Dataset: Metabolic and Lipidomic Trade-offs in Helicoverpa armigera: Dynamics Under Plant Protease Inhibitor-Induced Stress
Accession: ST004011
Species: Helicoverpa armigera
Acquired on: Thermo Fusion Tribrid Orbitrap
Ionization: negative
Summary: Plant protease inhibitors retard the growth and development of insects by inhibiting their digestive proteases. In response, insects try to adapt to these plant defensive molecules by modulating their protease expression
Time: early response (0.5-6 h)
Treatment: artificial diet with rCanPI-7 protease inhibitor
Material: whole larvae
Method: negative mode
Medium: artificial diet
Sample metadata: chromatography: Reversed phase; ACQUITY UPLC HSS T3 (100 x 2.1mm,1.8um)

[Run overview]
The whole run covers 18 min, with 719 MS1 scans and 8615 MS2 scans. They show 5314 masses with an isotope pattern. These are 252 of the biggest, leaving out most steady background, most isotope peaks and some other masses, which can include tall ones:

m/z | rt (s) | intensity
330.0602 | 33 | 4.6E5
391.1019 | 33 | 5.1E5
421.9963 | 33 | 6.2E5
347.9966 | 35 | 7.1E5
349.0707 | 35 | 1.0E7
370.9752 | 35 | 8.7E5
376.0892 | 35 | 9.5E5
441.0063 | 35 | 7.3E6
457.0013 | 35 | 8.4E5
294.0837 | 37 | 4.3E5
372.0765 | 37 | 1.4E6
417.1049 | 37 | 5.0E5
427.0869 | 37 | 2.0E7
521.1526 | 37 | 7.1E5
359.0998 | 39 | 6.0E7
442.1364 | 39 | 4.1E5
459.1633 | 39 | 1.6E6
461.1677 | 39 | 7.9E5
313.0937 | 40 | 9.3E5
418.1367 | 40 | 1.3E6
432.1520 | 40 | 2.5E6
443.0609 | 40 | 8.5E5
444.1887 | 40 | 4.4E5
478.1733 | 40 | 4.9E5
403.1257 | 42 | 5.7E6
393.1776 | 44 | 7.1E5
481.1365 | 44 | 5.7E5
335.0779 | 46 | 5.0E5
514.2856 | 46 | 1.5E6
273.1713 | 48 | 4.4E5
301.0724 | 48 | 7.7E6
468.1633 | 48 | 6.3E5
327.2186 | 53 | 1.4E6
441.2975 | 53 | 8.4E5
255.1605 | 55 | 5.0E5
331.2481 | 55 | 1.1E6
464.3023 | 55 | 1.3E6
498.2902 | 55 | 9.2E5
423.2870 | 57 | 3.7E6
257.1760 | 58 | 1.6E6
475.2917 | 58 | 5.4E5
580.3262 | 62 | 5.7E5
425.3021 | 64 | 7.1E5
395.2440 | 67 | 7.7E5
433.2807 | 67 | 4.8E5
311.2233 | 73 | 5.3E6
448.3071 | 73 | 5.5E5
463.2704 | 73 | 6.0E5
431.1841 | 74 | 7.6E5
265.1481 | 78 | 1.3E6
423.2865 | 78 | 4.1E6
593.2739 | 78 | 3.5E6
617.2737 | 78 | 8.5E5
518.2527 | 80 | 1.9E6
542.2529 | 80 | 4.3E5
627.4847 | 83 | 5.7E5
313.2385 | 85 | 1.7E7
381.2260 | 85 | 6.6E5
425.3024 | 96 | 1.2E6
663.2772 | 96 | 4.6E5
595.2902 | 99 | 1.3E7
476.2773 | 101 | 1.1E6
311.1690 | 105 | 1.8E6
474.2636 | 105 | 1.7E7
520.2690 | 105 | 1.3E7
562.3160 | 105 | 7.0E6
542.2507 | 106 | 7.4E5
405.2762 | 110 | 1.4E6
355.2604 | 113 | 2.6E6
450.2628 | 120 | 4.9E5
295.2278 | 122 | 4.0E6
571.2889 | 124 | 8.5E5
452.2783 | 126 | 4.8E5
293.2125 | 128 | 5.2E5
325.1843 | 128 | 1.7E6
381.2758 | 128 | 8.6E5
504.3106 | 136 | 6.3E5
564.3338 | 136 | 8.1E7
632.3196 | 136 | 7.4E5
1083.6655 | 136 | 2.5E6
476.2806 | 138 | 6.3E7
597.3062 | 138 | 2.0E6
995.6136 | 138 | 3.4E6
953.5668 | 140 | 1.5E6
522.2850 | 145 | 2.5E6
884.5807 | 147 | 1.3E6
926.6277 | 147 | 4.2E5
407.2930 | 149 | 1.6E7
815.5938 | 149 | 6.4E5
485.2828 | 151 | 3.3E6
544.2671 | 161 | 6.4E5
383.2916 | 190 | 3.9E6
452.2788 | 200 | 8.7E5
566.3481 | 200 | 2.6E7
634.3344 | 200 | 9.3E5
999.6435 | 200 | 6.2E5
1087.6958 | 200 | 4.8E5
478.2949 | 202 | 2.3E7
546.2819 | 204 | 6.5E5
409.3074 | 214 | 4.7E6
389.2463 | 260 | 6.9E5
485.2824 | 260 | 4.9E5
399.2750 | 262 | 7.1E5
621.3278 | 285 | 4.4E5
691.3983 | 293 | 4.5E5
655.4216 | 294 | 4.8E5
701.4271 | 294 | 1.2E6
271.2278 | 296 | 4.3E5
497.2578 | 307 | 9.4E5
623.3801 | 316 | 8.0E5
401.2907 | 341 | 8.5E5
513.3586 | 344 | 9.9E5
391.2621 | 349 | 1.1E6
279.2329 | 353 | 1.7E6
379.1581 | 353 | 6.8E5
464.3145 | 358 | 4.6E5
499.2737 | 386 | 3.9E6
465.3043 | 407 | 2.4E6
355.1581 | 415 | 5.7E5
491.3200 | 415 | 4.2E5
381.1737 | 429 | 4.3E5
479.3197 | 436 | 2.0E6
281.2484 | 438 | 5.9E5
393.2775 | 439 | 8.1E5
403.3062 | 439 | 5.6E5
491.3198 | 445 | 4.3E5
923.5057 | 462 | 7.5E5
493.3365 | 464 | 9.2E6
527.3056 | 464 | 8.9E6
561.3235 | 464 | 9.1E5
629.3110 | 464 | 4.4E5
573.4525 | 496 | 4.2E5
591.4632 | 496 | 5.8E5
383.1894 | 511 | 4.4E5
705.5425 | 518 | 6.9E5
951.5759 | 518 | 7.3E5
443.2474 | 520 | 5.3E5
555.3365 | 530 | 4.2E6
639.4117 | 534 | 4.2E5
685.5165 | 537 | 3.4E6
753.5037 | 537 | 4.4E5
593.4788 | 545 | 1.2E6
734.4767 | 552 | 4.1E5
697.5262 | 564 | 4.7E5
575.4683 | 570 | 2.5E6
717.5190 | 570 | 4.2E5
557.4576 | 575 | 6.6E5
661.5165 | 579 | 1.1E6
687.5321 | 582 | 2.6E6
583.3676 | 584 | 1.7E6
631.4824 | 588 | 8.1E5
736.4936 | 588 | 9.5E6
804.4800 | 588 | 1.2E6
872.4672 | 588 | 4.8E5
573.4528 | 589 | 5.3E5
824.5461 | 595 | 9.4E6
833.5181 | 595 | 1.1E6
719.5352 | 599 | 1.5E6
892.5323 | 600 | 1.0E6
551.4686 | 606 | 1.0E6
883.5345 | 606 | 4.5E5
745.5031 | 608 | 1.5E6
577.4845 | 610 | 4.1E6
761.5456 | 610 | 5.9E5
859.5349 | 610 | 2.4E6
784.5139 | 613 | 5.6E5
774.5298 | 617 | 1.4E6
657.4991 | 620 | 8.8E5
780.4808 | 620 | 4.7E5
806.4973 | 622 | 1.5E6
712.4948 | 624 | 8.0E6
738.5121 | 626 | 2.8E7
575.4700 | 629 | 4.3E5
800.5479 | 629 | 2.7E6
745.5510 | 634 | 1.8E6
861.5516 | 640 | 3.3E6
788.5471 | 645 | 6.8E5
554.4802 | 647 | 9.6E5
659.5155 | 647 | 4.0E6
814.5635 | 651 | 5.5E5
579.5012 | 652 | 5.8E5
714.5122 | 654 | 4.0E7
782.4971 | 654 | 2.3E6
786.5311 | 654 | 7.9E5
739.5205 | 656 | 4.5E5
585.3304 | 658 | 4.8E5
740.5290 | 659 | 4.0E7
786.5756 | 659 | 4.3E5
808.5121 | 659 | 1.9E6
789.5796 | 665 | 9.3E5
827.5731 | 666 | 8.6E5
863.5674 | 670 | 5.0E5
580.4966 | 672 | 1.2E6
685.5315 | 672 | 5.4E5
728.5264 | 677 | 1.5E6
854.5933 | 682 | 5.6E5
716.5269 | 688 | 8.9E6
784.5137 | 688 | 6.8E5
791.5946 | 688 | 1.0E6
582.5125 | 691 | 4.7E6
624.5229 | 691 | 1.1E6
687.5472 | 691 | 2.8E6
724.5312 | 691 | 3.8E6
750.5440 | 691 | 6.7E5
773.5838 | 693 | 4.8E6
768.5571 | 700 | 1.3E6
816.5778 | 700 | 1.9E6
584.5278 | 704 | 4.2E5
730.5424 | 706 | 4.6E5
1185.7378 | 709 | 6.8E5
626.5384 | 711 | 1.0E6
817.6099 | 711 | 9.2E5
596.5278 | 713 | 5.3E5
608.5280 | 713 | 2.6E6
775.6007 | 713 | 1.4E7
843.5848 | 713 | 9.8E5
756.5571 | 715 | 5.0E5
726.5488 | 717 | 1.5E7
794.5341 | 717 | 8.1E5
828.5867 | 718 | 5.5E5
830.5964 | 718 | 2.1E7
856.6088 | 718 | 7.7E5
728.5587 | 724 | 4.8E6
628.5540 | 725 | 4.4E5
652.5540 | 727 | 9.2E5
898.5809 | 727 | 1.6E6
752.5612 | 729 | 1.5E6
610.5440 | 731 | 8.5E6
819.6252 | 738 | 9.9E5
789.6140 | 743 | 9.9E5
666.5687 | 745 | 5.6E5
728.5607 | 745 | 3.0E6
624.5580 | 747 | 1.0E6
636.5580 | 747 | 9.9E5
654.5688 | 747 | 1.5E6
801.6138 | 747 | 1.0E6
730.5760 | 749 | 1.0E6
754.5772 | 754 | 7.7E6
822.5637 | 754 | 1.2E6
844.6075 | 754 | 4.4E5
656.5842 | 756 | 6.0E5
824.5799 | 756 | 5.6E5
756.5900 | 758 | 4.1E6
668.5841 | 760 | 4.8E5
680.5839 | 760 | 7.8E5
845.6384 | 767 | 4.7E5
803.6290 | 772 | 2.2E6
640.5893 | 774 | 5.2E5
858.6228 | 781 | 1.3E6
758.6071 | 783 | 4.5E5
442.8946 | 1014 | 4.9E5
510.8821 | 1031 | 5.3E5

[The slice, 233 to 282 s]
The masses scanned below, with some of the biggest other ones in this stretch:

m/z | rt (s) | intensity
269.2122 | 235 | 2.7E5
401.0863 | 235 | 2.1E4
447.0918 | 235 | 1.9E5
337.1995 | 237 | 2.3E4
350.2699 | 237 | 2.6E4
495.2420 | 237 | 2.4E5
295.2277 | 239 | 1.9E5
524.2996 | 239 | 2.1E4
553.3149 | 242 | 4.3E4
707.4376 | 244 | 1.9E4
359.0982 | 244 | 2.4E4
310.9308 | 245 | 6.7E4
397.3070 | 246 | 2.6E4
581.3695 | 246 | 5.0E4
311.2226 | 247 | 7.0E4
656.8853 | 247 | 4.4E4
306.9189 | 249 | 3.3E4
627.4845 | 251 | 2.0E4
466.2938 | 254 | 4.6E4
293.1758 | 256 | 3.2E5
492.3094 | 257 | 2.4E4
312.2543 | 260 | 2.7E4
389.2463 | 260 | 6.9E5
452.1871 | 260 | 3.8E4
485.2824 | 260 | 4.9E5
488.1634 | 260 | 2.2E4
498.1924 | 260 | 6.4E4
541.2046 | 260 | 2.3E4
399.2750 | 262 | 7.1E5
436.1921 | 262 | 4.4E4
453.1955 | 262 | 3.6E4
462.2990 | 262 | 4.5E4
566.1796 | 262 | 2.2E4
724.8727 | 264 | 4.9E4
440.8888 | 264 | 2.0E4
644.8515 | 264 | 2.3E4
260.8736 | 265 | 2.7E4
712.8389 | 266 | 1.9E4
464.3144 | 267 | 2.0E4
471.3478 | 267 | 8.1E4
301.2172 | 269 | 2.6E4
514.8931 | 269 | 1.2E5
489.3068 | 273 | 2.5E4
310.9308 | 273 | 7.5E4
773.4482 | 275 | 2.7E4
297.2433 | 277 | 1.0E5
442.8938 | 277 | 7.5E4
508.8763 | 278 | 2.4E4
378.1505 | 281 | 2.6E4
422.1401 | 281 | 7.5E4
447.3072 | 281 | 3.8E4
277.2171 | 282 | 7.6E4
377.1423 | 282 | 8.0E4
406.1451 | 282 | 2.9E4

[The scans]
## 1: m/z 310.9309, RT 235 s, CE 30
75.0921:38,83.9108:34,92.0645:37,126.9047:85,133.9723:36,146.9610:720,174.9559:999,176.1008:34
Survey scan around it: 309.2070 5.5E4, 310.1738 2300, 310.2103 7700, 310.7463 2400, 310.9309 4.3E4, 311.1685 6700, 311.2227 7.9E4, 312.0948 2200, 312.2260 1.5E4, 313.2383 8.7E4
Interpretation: Reads as inorganic or metal-containing ion. A better scan would help confirm this. Confidence 0.78. The spectrum may be mixed.

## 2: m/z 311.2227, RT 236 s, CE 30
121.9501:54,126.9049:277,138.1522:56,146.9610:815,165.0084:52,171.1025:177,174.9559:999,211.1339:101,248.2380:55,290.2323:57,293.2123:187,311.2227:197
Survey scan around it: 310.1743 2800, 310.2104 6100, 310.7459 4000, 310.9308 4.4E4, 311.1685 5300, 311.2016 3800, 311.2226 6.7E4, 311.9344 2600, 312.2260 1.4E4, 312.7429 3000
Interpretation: Ion formula probably C18H31O4-. May be an in-source fragment. Some main peaks are unassigned, so the spectrum may be mixed.

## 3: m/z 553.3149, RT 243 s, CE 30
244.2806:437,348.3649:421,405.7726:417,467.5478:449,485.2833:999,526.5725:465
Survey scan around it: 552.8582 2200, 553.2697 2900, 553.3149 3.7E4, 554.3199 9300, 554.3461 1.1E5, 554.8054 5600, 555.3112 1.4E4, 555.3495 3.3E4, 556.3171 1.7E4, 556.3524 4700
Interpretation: Ion formula probably C26H50O10P-. Another ion of the same compound would help confirm this. Some main peaks are unassigned, so the spectrum may be mixed.

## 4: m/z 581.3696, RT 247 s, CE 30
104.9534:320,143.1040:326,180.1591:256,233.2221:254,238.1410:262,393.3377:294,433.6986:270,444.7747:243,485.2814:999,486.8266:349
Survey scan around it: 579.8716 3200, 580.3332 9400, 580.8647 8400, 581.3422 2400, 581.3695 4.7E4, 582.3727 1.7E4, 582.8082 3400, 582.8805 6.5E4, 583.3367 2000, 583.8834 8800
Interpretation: Ion formula probably C28H55NO9P-. The selected precursor is its M+1 isotope peak.

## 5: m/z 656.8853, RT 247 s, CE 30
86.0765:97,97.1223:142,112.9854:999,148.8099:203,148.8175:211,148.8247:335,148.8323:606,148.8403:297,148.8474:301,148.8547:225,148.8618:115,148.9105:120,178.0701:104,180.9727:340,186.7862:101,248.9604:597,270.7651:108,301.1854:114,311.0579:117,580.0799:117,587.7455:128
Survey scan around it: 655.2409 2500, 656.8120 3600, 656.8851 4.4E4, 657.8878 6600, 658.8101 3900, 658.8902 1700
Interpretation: Reads as inorganic or metal-containing ion. Confidence 0.80.

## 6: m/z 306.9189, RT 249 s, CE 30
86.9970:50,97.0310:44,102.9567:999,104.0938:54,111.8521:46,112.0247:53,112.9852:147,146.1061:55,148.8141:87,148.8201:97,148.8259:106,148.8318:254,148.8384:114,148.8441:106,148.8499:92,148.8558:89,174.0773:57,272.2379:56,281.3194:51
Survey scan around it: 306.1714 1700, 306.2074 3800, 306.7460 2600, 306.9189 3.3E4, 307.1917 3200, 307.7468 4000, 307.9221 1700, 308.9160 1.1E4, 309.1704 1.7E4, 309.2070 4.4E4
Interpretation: Reads as inorganic or metal-containing ion. Confidence 0.80.

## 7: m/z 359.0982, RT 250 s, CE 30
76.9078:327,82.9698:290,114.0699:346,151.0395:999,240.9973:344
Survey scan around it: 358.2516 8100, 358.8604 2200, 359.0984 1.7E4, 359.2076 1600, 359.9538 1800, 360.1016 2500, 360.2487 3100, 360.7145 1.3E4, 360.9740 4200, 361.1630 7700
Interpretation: Ion formula probably C15H19O10-.

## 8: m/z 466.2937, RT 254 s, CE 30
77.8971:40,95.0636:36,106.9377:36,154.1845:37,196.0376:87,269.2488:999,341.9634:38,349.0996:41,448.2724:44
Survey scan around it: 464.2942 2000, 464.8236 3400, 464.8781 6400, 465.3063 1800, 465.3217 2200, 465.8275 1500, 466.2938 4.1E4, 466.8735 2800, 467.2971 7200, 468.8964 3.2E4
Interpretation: lysophosphatidylethanolamine; LPE 17:0; C22H46NO7P; [M-H]-.
Peaks:
  269.2488 C17H33O2-
  196.0376 C5H11NO5P-

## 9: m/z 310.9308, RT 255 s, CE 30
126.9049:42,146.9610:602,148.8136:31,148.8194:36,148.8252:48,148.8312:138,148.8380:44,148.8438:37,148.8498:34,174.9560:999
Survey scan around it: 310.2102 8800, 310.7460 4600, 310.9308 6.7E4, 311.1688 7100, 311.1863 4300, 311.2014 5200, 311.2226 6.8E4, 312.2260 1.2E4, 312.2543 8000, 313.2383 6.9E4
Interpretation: Reads as inorganic or metal-containing ion. A better scan would help confirm this. Confidence 0.78. The spectrum may be mixed.

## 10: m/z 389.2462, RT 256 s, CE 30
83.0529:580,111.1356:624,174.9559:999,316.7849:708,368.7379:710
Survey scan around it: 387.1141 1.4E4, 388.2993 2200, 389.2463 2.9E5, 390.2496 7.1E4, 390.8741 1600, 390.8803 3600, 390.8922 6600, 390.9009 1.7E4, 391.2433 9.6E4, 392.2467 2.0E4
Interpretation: Ion formula probably C20H38O5P-. Another ion of the same compound would help confirm this. Some main peaks are unassigned, so the spectrum may be mixed.

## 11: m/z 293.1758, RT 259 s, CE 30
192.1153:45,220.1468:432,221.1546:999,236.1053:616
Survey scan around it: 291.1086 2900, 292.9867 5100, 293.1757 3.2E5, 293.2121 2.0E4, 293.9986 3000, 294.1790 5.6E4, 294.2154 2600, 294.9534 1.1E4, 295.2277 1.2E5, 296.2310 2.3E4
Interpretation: Level 4: C17H25O4-.
Peaks:
  236.1053 C13H16O4-•
  221.1546 C14H21O2- (C3H4O2 lost)
  220.1468 C14H20O2-•

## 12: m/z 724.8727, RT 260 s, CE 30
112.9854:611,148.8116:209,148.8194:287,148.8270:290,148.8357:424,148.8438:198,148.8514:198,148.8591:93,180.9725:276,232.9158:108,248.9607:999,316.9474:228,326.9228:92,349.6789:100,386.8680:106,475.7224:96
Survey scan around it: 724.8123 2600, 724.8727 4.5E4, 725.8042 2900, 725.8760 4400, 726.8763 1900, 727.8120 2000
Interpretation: Reads as salt cluster ion (C11H7O18F6Na8-). Confidence 0.84.

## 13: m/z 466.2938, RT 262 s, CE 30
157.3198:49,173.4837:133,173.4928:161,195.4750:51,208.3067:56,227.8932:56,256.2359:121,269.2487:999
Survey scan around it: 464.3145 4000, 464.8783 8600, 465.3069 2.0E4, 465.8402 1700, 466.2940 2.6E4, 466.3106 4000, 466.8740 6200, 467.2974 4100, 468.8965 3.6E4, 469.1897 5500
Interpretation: Likely the lipid LPE 17:0 (C22H46NO7P, [M-H]-). Confidence 0.81.
Peaks:
  269.2487 C17H33O2-

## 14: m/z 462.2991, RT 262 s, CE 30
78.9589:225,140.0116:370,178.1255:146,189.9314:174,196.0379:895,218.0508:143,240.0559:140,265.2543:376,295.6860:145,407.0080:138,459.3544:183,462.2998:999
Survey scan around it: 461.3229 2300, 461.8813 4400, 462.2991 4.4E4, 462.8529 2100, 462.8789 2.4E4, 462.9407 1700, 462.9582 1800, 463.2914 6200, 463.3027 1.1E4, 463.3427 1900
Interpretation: Composition C23H45NO6P-; not identified further. Confidence 0.99. Class: Glycerophospholipids.
Peaks:
  462.2998 C23H45NO6P- precursor
  265.2543 C18H33O-
  240.0559 C11H13O4P-•
  196.0379 C5H11NO5P-
  140.0116 C2H7NO4P-
  78.9589 O3P-

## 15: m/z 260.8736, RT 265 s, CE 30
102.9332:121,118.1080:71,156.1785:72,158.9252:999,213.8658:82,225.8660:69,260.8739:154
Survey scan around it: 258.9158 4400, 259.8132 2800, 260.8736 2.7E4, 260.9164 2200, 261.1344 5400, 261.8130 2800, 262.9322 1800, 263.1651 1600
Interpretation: Reads as inorganic or metal-containing ion. Confidence 0.65.

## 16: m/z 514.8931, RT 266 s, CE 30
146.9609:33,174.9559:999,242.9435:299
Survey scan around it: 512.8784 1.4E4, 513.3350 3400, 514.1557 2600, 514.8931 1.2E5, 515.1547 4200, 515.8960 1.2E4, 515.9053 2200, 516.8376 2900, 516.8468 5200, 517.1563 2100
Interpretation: Reads as inorganic or metal-containing ion. Confidence 0.80.

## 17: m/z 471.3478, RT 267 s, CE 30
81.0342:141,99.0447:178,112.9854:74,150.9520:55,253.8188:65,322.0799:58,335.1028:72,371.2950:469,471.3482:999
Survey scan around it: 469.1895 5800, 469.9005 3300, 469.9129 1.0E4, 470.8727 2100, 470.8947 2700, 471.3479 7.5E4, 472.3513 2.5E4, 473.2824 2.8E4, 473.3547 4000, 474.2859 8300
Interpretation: Composition C30H47O4-; not identified further. Confidence 0.96.
Peaks:
  471.3482 C30H47O4- precursor
  371.2950 C25H39O2-
  99.0447 C5H7O2-
  81.0342 C5H5O-

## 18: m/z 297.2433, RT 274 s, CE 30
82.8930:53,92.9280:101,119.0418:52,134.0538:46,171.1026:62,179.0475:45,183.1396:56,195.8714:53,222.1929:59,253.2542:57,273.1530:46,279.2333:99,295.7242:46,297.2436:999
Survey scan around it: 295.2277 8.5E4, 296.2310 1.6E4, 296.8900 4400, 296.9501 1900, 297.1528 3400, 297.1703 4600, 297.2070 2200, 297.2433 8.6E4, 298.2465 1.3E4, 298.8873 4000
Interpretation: Ion formula probably C18H33O3-.

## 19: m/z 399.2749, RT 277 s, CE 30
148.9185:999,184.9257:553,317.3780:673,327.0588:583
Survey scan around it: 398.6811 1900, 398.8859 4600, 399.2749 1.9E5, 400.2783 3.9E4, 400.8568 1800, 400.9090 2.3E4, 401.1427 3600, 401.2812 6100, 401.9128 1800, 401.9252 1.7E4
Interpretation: Ion formula probably C22H39O6-. Some main peaks are unassigned, so the spectrum may be mixed.

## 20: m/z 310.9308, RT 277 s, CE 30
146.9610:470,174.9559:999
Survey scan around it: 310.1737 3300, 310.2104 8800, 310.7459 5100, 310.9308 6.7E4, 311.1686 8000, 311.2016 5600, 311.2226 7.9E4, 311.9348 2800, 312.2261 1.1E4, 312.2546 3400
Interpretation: Reads as inorganic or metal-containing ion. A better scan would help confirm this. Confidence 0.78. The spectrum may be mixed.

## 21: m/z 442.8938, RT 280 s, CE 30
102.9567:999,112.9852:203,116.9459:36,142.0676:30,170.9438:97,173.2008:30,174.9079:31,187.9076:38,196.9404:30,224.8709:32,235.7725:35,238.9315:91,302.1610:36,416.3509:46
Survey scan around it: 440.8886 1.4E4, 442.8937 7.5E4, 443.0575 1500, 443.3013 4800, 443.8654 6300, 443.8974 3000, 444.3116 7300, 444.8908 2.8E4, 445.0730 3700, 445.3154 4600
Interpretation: Reads as inorganic or metal-containing ion. Confidence 0.80.

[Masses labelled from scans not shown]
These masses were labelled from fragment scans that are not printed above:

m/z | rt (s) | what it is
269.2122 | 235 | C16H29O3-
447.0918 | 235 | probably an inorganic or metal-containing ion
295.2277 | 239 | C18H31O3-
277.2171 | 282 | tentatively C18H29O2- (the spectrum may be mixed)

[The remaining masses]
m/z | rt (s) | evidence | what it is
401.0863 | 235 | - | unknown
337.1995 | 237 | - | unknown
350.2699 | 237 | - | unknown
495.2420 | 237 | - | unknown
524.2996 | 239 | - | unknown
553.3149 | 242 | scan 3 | tentatively C26H50O10P- (the spectrum may be mixed)
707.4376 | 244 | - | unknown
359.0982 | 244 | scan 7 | tentatively C15H19O10-
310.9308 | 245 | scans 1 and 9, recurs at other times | probably an inorganic or metal-containing ion (perhaps background, or a peak's tail)
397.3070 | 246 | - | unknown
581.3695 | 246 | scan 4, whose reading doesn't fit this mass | unknown
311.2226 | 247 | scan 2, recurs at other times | tentatively C18H31O4- (the spectrum may be mixed) (perhaps background, or a peak's tail)
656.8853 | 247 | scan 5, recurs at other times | probably an inorganic or metal-containing ion (perhaps background, or a peak's tail)
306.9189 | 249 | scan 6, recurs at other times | probably an inorganic or metal-containing ion (perhaps background, or a peak's tail)
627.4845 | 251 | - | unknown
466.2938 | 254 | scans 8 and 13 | LPE 17:0, C22H46NO7P [M-H]-
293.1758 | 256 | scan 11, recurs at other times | C17H25O4- (perhaps background, or a peak's tail)
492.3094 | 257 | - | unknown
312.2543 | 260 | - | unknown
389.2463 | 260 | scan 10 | tentatively C20H38O5P- (the spectrum may be mixed)
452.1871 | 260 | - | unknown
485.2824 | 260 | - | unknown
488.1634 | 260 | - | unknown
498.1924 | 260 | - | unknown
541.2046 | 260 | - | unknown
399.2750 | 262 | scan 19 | tentatively C22H39O6- (the spectrum may be mixed)
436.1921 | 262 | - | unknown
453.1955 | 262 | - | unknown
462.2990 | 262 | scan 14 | C23H45NO6P-
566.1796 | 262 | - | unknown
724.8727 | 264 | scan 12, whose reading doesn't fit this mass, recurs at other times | unknown (perhaps background, or a peak's tail)
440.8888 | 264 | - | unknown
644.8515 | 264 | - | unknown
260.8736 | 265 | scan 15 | probably an inorganic or metal-containing ion
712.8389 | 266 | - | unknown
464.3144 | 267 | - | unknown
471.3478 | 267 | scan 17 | C30H47O4-
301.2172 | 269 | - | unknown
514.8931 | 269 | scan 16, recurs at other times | probably an inorganic or metal-containing ion (perhaps background, or a peak's tail)
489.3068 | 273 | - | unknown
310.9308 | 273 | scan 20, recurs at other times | probably an inorganic or metal-containing ion (perhaps background, or a peak's tail)
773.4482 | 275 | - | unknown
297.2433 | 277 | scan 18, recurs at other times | tentatively C18H33O3- (perhaps background, or a peak's tail)
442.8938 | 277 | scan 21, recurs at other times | probably an inorganic or metal-containing ion (perhaps background, or a peak's tail)
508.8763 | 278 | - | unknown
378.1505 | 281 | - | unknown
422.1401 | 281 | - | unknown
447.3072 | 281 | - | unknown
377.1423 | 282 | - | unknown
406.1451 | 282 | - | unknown